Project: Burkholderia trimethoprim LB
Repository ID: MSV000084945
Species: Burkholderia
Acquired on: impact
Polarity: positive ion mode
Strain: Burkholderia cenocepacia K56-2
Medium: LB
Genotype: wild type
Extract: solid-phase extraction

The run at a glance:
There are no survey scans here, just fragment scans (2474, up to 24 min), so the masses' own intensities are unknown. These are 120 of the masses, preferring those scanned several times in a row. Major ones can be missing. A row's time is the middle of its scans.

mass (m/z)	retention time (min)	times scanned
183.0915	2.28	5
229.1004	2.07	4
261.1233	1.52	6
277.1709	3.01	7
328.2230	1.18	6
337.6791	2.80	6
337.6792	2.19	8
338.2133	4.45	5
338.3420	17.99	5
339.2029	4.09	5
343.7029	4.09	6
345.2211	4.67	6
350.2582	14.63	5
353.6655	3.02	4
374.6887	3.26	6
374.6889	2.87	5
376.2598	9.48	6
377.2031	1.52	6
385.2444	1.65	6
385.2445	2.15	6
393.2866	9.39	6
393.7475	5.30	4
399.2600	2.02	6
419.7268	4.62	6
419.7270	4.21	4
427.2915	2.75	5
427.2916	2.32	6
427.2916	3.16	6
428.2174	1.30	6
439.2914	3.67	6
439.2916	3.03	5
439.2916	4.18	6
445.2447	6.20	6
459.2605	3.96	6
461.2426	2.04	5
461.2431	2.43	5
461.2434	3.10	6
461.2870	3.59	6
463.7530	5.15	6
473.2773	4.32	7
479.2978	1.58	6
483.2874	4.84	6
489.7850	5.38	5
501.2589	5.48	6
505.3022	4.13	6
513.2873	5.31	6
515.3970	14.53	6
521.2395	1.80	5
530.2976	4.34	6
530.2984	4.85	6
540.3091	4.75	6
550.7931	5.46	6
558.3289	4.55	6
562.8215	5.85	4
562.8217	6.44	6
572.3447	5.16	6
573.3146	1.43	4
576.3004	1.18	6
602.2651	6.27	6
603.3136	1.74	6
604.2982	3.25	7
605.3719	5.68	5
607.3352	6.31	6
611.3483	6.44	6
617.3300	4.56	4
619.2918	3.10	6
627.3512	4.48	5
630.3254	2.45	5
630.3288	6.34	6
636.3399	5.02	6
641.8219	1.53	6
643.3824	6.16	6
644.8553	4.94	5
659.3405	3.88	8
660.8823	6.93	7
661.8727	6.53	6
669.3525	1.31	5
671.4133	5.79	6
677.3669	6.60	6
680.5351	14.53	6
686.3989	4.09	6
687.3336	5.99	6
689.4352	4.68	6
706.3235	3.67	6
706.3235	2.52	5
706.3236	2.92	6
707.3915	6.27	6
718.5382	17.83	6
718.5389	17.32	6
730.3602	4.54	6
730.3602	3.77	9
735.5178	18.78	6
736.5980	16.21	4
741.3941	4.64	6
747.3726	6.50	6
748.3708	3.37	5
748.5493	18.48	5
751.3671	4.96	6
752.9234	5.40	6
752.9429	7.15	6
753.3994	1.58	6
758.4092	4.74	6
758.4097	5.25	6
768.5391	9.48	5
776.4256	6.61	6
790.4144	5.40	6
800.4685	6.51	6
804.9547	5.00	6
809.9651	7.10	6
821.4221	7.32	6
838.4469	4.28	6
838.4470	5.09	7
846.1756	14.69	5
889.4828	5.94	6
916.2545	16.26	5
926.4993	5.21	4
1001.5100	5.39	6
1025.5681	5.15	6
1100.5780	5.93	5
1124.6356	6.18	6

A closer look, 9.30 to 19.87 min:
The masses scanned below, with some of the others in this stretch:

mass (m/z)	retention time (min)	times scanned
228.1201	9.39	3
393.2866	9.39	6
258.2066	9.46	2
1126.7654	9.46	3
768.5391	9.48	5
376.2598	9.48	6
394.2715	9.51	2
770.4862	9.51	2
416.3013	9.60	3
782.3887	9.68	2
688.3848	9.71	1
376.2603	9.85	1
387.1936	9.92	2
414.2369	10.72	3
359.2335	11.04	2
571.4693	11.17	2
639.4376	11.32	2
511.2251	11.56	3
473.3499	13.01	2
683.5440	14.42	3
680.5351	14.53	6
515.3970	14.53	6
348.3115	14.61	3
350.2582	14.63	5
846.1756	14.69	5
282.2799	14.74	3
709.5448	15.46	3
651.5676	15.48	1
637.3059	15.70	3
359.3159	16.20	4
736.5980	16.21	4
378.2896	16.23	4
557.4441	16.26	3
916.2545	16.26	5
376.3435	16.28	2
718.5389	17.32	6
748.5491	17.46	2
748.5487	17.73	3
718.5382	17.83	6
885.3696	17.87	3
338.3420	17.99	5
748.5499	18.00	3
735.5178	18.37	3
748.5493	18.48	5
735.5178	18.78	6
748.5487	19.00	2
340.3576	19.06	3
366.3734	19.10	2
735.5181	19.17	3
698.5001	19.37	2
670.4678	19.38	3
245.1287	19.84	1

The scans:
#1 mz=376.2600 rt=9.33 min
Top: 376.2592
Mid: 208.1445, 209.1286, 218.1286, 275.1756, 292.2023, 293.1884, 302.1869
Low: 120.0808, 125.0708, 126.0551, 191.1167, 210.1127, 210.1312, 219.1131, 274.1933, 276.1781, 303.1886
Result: [M+H]+ of C21H33N3O3, probably CC(C)(C)C(=O)Nc1cc(NC(=O)C(C)(C)C)cc(NC(=O)C(C)(C)C)c1. (p = 0.71).
Chance of each structure for C21H33N3O3 [M+H]+:
- 71% CC(C)(C)C(=O)Nc1cc(NC(=O)C(C)(C)C)cc(NC(=O)C(C)(C)C)c1
- 29% none of these
Annotated peaks:
- 376.2592: precursor
- 302.1869: C17H24N3O2+ (loss of C4H10O)
- 292.2023: C16H26N3O2+ from *Nc1cc(NC(=O)C(C)(C)C)cc(NC(=O)C(C)(C)C)c1
- 275.1756: C16H23N2O2+ from *c1cc(NC(=O)C(C)(C)C)cc(NC(=O)C(C)(C)C)c1
- 219.1131: C12H15N2O2+
- 218.1286: C12H16N3O+
- 210.1127: C11H16NO3+
- 209.1286: C11H17N2O2+
- 208.1445: C11H18N3O+
- 191.1167: C11H15N2O+
- 126.0551: C6H8NO2+
- 125.0708: C6H9N2O+

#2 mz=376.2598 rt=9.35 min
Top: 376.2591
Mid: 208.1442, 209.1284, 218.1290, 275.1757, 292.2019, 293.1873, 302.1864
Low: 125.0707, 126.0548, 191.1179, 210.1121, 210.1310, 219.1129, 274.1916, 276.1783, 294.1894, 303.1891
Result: The ion is C21H34N3O3+. (p = 0.94). Class: Benzene and substituted derivatives.
Annotated peaks:
- 376.2591: precursor
- 302.1864: C17H24N3O2+ (loss of C4H10O)
- 293.1873: C19H23N3+•
- 292.2019: C16H26N3O2+ (loss of C5H8O)
- 275.1757: C16H23N2O2+
- 274.1916: C16H24N3O+
- 219.1129: C12H15N2O2+
- 218.1290: C12H16N3O+
- 210.1121: C11H16NO3+
- 209.1284: C11H17N2O2+
- 208.1442: C11H18N3O+
- 191.1179: C11H15N2O+
- 126.0548: C6H8NO2+
- 125.0707: C6H9N2O+

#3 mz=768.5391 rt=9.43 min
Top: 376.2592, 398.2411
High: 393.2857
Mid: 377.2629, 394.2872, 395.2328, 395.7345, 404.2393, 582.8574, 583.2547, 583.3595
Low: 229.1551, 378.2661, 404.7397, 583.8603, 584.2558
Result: Comes out with scan 1, and together they fit one molecule, C21H33N3O3, as [M+H]+ there and [2M+NH4]+ here. Tentatively CC(C)(C)C(=O)Nc1cc(NC(=O)C(C)(C)C)cc(NC(=O)C(C)(C)C)c1 (C21H33N3O3, [2M+NH4]+). Another ion of the same compound would help confirm this. (p = 0.60).
Annotated peaks:
- 583.3595: C31H47N6O5+
- 404.2393: C19H30N7O3+
- 395.2328: C24H31N2O3+
- 393.2857: C21H37N4O3+
- 376.2592: C21H34N3O3+

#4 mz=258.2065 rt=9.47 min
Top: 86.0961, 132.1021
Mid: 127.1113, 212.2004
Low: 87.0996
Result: C14H28NO3+; most likely C14H27NO3 as [M+H]+. No structure assigned. (p = 1.00). Class: Carboxylic acids and derivatives.
Chance of each structure for C14H27NO3 [M+H]+:
- 14% Leu-C8:0, CCCCCCCC(=O)NC(CC(C)C)C(=O)O
- 6% 3-methyl-2-(octanoylamino)pentanoic acid, CCCCCCCC(=O)NC(C(=O)O)C(C)CC (in silico)
- 80% none of these
Annotated peaks:
- 212.2004: C13H26NO+ (loss of CH2O2)
- 132.1021: C6H14NO2+
- 127.1113: C8H15O+
- 86.0961: C5H12N+

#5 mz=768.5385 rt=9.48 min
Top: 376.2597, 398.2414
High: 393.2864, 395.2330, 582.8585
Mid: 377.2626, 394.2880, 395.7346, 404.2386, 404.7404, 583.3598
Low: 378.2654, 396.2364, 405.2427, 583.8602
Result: Comes out with scan 1, and the two masses fit one molecule, C21H33N3O3, as [M+H]+ there and [2M+NH4]+ here. Tentatively CC(C)(C)C(=O)Nc1cc(NC(=O)C(C)(C)C)cc(NC(=O)C(C)(C)C)c1 (C21H33N3O3, [2M+NH4]+). Another ion of the same compound would help confirm this. (p = 0.52).
Annotated peaks:
- 583.3598: C31H47N6O5+
- 395.2330: C24H31N2O3+
- 393.2864: C21H37N4O3+
- 376.2597: C21H34N3O3+

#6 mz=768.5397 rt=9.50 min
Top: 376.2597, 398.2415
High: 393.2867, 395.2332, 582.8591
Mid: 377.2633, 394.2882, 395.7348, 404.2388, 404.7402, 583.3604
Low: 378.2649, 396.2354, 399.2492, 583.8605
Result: Elutes with scan 1, and together they fit one molecule, C21H33N3O3, as [M+H]+ there and [2M+NH4]+ here. Tentatively CC(C)(C)C(=O)Nc1cc(NC(=O)C(C)(C)C)cc(NC(=O)C(C)(C)C)c1 (C21H33N3O3, [2M+NH4]+). Another ion of the same compound would help confirm this. (p = 0.52).
Annotated peaks:
- 583.3604: C31H47N6O5+
- 404.2388: C19H30N7O3+
- 395.2332: C24H31N2O3+
- 393.2867: C21H37N4O3+
- 376.2597: C21H34N3O3+

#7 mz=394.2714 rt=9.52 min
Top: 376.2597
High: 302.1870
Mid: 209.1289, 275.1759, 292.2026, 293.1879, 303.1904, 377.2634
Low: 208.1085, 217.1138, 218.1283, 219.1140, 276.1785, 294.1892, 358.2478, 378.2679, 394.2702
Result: C21H36N3O4+; most likely C21H35N3O4 as [M+H]+. No structure assigned. (p = 0.81).
Chance of each structure for C21H35N3O4 [M+H]+:
- 10% CC(C)(C)C(=O)NCC1OC(Cc2cc(CN3CCCCC3)on2)CCC1O (in silico)
- 90% none of these
Annotated peaks:
- 394.2702: precursor
- 376.2597: C21H34N3O3+ (loss of H2O)
- 302.1870: C19H26O3+•
- 292.2026: C16H26N3O2+
- 275.1759: C16H23N2O2+
- 218.1283: C12H16N3O+
- 209.1289: C11H17N2O2+

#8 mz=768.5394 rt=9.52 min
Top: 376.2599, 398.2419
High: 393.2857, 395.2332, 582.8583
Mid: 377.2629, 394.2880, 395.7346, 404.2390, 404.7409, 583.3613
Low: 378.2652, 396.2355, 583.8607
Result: Appears at about the same time as scan 1, and the two masses fit one molecule, C21H33N3O3, as [M+H]+ there and [2M+NH4]+ here. Tentatively CC(C)(C)C(=O)Nc1cc(NC(=O)C(C)(C)C)cc(NC(=O)C(C)(C)C)c1 (C21H33N3O3, [2M+NH4]+). Another ion of the same compound would help confirm this. (p = 0.57).
Annotated peaks:
- 583.3613: C31H47N6O5+
- 404.2390: C19H30N7O3+
- 395.2332: C24H31N2O3+
- 393.2857: C21H37N4O3+
- 376.2599: C21H34N3O3+

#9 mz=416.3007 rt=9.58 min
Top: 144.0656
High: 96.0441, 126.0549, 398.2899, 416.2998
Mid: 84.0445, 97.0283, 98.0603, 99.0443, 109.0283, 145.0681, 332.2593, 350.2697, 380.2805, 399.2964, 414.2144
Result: Tentative composition C22H42NO6+. (p = 0.66).
Annotated peaks:
- 416.2998: precursor
- 398.2899: C22H40NO5+ (loss of H2O)
- 380.2805: C22H38NO4+ (loss of 2 H2O)
- 350.2697: C21H36NO3+
- 332.2593: C21H34NO2+
- 144.0656: C6H10NO3+
- 126.0549: C6H8NO2+
- 109.0283: C6H5O2+
- 99.0443: C5H7O2+
- 98.0603: C5H8NO+
- 97.0283: C5H5O2+
- 96.0441: C5H6NO+
- 84.0445: C4H6NO+

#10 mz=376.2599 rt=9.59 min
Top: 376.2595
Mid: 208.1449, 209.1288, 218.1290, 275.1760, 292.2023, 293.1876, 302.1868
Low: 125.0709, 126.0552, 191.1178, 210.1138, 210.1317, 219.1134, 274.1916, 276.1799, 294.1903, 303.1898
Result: Comes out with scan 7, and the two masses fit one molecule, C21H35N3O4, as [M+H]+ there and [M+H-H2O]+ here. Without that clue: [M+H]+ of C21H33N3O3, probably CC(C)(C)C(=O)Nc1cc(NC(=O)C(C)(C)C)cc(NC(=O)C(C)(C)C)c1. (p = 0.71). Class: Benzene and substituted derivatives.
Chance of each structure for C21H33N3O3 [M+H]+:
- 71% CC(C)(C)C(=O)Nc1cc(NC(=O)C(C)(C)C)cc(NC(=O)C(C)(C)C)c1
- 29% none of these
Annotated peaks:
- 376.2595: precursor
- 302.1868: C17H24N3O2+ (loss of C4H10O)
- 293.1876: C19H23N3+•
- 292.2023: C16H26N3O2+ from *Nc1cc(NC(=O)C(C)(C)C)cc(NC(=O)C(C)(C)C)c1
- 275.1760: C16H23N2O2+ from *c1cc(NC(=O)C(C)(C)C)cc(NC(=O)C(C)(C)C)c1
- 274.1916: C16H24N3O+
- 219.1134: C12H15N2O2+
- 218.1290: C12H16N3O+
- 209.1288: C11H17N2O2+
- 208.1449: C11H18N3O+
- 191.1178: C11H15N2O+
- 126.0552: C6H8NO2+
- 125.0709: C6H9N2O+

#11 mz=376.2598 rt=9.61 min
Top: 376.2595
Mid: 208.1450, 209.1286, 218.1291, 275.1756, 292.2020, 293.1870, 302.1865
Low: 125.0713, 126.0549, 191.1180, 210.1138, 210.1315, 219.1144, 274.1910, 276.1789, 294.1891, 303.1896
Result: Appears at about the same time as scan 7, and the two masses fit one molecule, C21H35N3O4, as [M+H]+ there and [M+H-H2O]+ here. So this ion is probably C21H34N3O3+.
Annotated peaks:
- 376.2595: precursor
- 302.1865: C17H24N3O2+ (loss of C4H10O)
- 293.1870: C16H25N2O3+ (loss of C5H9N)
- 292.2020: C16H26N3O2+ (loss of C5H8O)
- 275.1756: C16H23N2O2+
- 274.1910: C16H24N3O+
- 218.1291: C12H16N3O+
- 209.1286: C11H17N2O2+
- 208.1450: C11H18N3O+
- 191.1180: C11H15N2O+
- 126.0549: C6H8NO2+
- 125.0713: C6H9N2O+

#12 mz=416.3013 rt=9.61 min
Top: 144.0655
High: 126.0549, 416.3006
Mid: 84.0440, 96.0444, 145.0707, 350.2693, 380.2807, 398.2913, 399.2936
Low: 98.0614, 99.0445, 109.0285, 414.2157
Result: Tentative composition C22H42NO6+. (p = 0.66).
Annotated peaks:
- 416.3006: precursor
- 398.2913: C22H40NO5+ (loss of H2O)
- 380.2807: C22H38NO4+ (loss of 2 H2O)
- 350.2693: C21H36NO3+
- 144.0655: C6H10NO3+
- 126.0549: C6H8NO2+
- 109.0285: C6H5O2+
- 99.0445: C5H7O2+
- 96.0444: C5H6NO+
- 84.0440: C4H6NO+

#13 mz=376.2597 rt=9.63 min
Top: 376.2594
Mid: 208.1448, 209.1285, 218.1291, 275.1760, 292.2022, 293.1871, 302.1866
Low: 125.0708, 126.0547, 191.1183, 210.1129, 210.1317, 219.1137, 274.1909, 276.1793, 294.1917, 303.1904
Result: Comes out with scan 7, and the two masses fit one molecule, C21H35N3O4, as [M+H]+ there and [M+H-H2O]+ here. That would make the ion C21H34N3O3+.
Annotated peaks:
- 376.2594: precursor
- 302.1866: C17H24N3O2+ (loss of C4H10O)
- 293.1871: C19H23N3+•
- 292.2022: C16H26N3O2+ (loss of C5H8O)
- 275.1760: C16H23N2O2+
- 274.1909: C16H24N3O+
- 218.1291: C12H16N3O+
- 210.1129: C11H16NO3+
- 209.1285: C11H17N2O2+
- 208.1448: C11H18N3O+
- 191.1183: C11H15N2O+
- 126.0547: C6H8NO2+
- 125.0708: C6H9N2O+

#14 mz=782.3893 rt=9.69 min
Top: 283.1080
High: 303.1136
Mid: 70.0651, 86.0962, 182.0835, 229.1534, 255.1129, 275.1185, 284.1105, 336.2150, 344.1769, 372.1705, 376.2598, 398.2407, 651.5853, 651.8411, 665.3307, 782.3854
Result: Low-mass fragments fit 86.0962 C5H12N+, 70.0651 C4H8N+. No confident formula. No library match.

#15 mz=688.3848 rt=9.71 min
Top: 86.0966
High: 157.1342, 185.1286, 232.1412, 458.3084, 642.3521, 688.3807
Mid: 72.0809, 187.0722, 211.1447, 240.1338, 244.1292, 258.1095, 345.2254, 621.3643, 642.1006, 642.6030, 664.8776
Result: Low-mass fragments fit 86.0966 C5H12N+, 72.0809 C4H10N+. No confident formula. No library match.

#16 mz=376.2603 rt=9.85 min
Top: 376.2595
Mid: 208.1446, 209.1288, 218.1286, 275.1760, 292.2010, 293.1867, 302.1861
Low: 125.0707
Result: Tentatively CC(C)(C)C(=O)Nc1cc(NC(=O)C(C)(C)C)cc(NC(=O)C(C)(C)C)c1 (C21H33N3O3, [M+H]+). (p = 0.70).
Chance of each structure for C21H33N3O3 [M+H]+:
- 70% CC(C)(C)C(=O)Nc1cc(NC(=O)C(C)(C)C)cc(NC(=O)C(C)(C)C)c1
- 30% none of these
Annotated peaks:
- 376.2595: precursor
- 302.1861: C17H24N3O2+ (loss of C4H10O)
- 293.1867: C16H25N2O3+ (loss of C5H9N)
- 292.2010: C16H26N3O2+ (loss of C5H8O)
- 275.1760: C16H23N2O2+
- 218.1286: C12H16N3O+
- 209.1288: C11H17N2O2+
- 208.1446: C11H18N3O+
- 125.0707: C6H9N2O+

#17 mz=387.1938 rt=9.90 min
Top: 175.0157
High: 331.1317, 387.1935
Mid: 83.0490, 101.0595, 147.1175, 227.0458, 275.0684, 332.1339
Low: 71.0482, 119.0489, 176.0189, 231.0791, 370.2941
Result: Tentative composition C19H32O6P+. (p = 0.66).
Chance of each structure for C19H31O6P [M+H]+:
- 18% CC(C)(C)c1ccc(OP2(=O)OCC(CO)(CO)CO2)c(C(C)(C)C)c1 (in silico)
- 82% none of these
Annotated peaks:
- 387.1935: precursor
- 331.1317: C15H24O6P+ (loss of C4H8)
- 275.0684: C11H16O6P+
- 227.0458: C10H12O4P+
- 175.0157: C6H8O4P+
- 147.1175: C11H15+
- 101.0595: C5H9O2+
- 83.0490: C5H7O+

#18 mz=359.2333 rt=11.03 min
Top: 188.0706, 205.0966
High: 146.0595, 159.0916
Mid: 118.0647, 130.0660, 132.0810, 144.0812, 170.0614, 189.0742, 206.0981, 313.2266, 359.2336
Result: C10:0 N-Acyl Tryptophan, C21H30N2O3, [M+H]+, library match (level 2). SMILES CCCCCCCCCC(=O)NC(Cc1c[nH]c2ccccc12)C(=O)O.
Annotated peaks:
- 359.2336: precursor
- 313.2266: C20H29N2O+ (loss of CH2O2)
- 205.0966: C11H13N2O2+ from *NC(Cc1c[nH]c2ccccc12)C(=O)O
- 188.0706: C11H10NO2+ from *C(Cc1c[nH]c2ccccc12)C(=O)O
- 159.0916: C10H11N2+ tryptophan immonium
- 146.0595: C9H8NO+
- 144.0812: C10H10N+
- 132.0810: C9H10N+ from *Cc1c[nH]c2ccccc12
- 130.0660: C9H8N+ indolylmethyl (quinolinium)
- 118.0647: C8H8N+ from *c1c[nH]c2ccccc12

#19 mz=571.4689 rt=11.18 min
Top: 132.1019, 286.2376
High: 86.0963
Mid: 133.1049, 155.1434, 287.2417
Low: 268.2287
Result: The ion is C32H63N2O6+. (p = 1.00). Class: Carboxylic acids and derivatives.
Annotated peaks:
- 286.2376: C16H32NO3+
- 155.1434: C10H19O+
- 132.1019: C6H14NO2+
- 86.0963: C5H12N+

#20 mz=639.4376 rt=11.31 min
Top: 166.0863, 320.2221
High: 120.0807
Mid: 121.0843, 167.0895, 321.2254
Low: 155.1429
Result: The ion is C38H59N2O6+. (p = 0.97). Class: Carboxylic acids and derivatives.
Annotated peaks:
- 320.2221: C19H30NO3+
- 166.0863: C9H12NO2+
- 155.1429: C10H19O+

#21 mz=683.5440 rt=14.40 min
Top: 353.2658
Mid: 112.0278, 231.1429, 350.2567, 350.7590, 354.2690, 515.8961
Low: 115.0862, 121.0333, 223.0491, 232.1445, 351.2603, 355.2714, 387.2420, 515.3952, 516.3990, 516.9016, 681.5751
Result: The ion is C38H76NaO8+. (p = 0.99).
Annotated peaks:
- 353.2658: C19H38NaO4+

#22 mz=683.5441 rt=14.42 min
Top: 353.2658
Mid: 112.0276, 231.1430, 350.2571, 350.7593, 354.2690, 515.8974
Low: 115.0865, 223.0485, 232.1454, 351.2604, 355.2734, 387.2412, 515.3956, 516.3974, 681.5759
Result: The ion is C38H76NaO8+. (p = 0.99).
Annotated peaks:
- 353.2658: C19H38NaO4+

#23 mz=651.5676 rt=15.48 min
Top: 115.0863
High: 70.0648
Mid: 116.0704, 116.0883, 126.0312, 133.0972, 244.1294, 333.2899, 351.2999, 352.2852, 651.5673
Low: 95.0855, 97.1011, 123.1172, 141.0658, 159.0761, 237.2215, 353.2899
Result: Tentatively CCCCCCCCC=CCCCCCCCCCCCC(=O)OC(CCCCC)CCCCCC(=O)NC(CCCN)C(=O)O or a related isomer (C39H74N2O5, [M+H]+). (p = 0.52). Class: Carboxylic acids and derivatives.
Annotated peaks:
- 651.5673: precursor
- 352.2852: C21H38NO3+
- 351.2999: C21H39N2O2+
- 333.2899: C21H37N2O+
- 237.2215: C16H29O+
- 133.0972: C5H13N2O2+
- 123.1172: C9H15+
- 116.0704: C5H10NO2+
- 115.0863: C5H11N2O+
- 70.0648: C4H8N+

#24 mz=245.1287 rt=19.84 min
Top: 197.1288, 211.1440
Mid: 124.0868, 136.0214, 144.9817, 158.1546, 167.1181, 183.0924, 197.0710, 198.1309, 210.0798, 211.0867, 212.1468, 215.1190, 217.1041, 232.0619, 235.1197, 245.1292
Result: Low-mass fragments fit 167.1181 C9H15N2O+, 124.0868 C6H10N3+. No confident formula. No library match.

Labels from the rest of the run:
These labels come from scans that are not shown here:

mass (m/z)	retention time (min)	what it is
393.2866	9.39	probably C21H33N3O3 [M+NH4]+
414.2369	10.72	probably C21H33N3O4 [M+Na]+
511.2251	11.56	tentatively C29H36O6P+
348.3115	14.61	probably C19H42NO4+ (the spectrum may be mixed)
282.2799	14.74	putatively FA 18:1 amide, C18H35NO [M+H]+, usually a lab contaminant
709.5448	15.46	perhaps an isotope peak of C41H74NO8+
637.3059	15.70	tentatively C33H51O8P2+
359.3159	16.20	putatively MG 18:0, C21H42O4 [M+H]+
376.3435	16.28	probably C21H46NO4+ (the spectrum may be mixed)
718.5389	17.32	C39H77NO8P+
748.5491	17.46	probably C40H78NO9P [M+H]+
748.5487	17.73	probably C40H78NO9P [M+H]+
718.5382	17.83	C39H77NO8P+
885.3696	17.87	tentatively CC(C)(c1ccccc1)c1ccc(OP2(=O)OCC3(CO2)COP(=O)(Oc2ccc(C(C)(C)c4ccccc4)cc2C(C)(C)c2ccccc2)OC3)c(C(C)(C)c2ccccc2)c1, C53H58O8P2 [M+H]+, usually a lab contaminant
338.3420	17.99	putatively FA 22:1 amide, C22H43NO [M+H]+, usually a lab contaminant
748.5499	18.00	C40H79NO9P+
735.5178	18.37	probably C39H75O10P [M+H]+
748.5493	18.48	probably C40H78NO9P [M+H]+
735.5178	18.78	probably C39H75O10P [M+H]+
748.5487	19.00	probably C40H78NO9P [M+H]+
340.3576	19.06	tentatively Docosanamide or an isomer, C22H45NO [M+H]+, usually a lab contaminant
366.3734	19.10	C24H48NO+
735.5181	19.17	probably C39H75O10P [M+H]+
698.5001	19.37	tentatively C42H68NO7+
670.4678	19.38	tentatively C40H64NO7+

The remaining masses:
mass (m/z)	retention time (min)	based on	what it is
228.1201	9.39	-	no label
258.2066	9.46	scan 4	probably C14H27NO3 [M+H]+
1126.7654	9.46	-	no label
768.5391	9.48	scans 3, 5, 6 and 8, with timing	probably [2M+NH4]+ of the molecule that gives 376.2598 (C21H33N3O3), usually a lab contaminant
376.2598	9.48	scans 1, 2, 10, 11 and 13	likely CC(C)(C)C(=O)Nc1cc(NC(=O)C(C)(C)C)cc(NC(=O)C(C)(C)C)c1, C21H33N3O3 [M+H]+, usually a lab contaminant
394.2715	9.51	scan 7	probably C21H35N3O4 [M+H]+
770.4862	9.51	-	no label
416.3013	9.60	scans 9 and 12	tentatively C22H42NO6+
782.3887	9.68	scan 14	no label
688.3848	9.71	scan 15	no label
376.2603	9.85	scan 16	tentatively CC(C)(C)C(=O)Nc1cc(NC(=O)C(C)(C)C)cc(NC(=O)C(C)(C)C)c1, C21H33N3O3 [M+H]+, usually a lab contaminant
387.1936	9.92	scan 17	tentatively C19H32O6P+
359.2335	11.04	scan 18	putatively C10:0 N-Acyl Tryptophan, C21H30N2O3 [M+H]+
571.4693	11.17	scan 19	C32H63N2O6+
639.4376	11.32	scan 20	C38H59N2O6+
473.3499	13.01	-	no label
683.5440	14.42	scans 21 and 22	C38H76NaO8+
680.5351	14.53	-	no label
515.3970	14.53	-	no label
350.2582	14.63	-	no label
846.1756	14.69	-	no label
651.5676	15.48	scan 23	tentatively CCCCCCCCC=CCCCCCCCCCCCC(=O)OC(CCCCC)CCCCCC(=O)NC(CCCN)C(=O)O or an isomer, C39H74N2O5 [M+H]+
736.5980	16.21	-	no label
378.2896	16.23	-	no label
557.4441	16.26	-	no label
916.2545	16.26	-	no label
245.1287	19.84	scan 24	no label

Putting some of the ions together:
- At 9.48 min, 2 masses probably come from one molecule, likely CC(C)(C)C(=O)Nc1cc(NC(=O)C(C)(C)C)cc(NC(=O)C(C)(C)C)c1 (C21H33N3O3), usually a lab contaminant: 376.2598 [M+H]+ and 768.5391 [2M+NH4]+.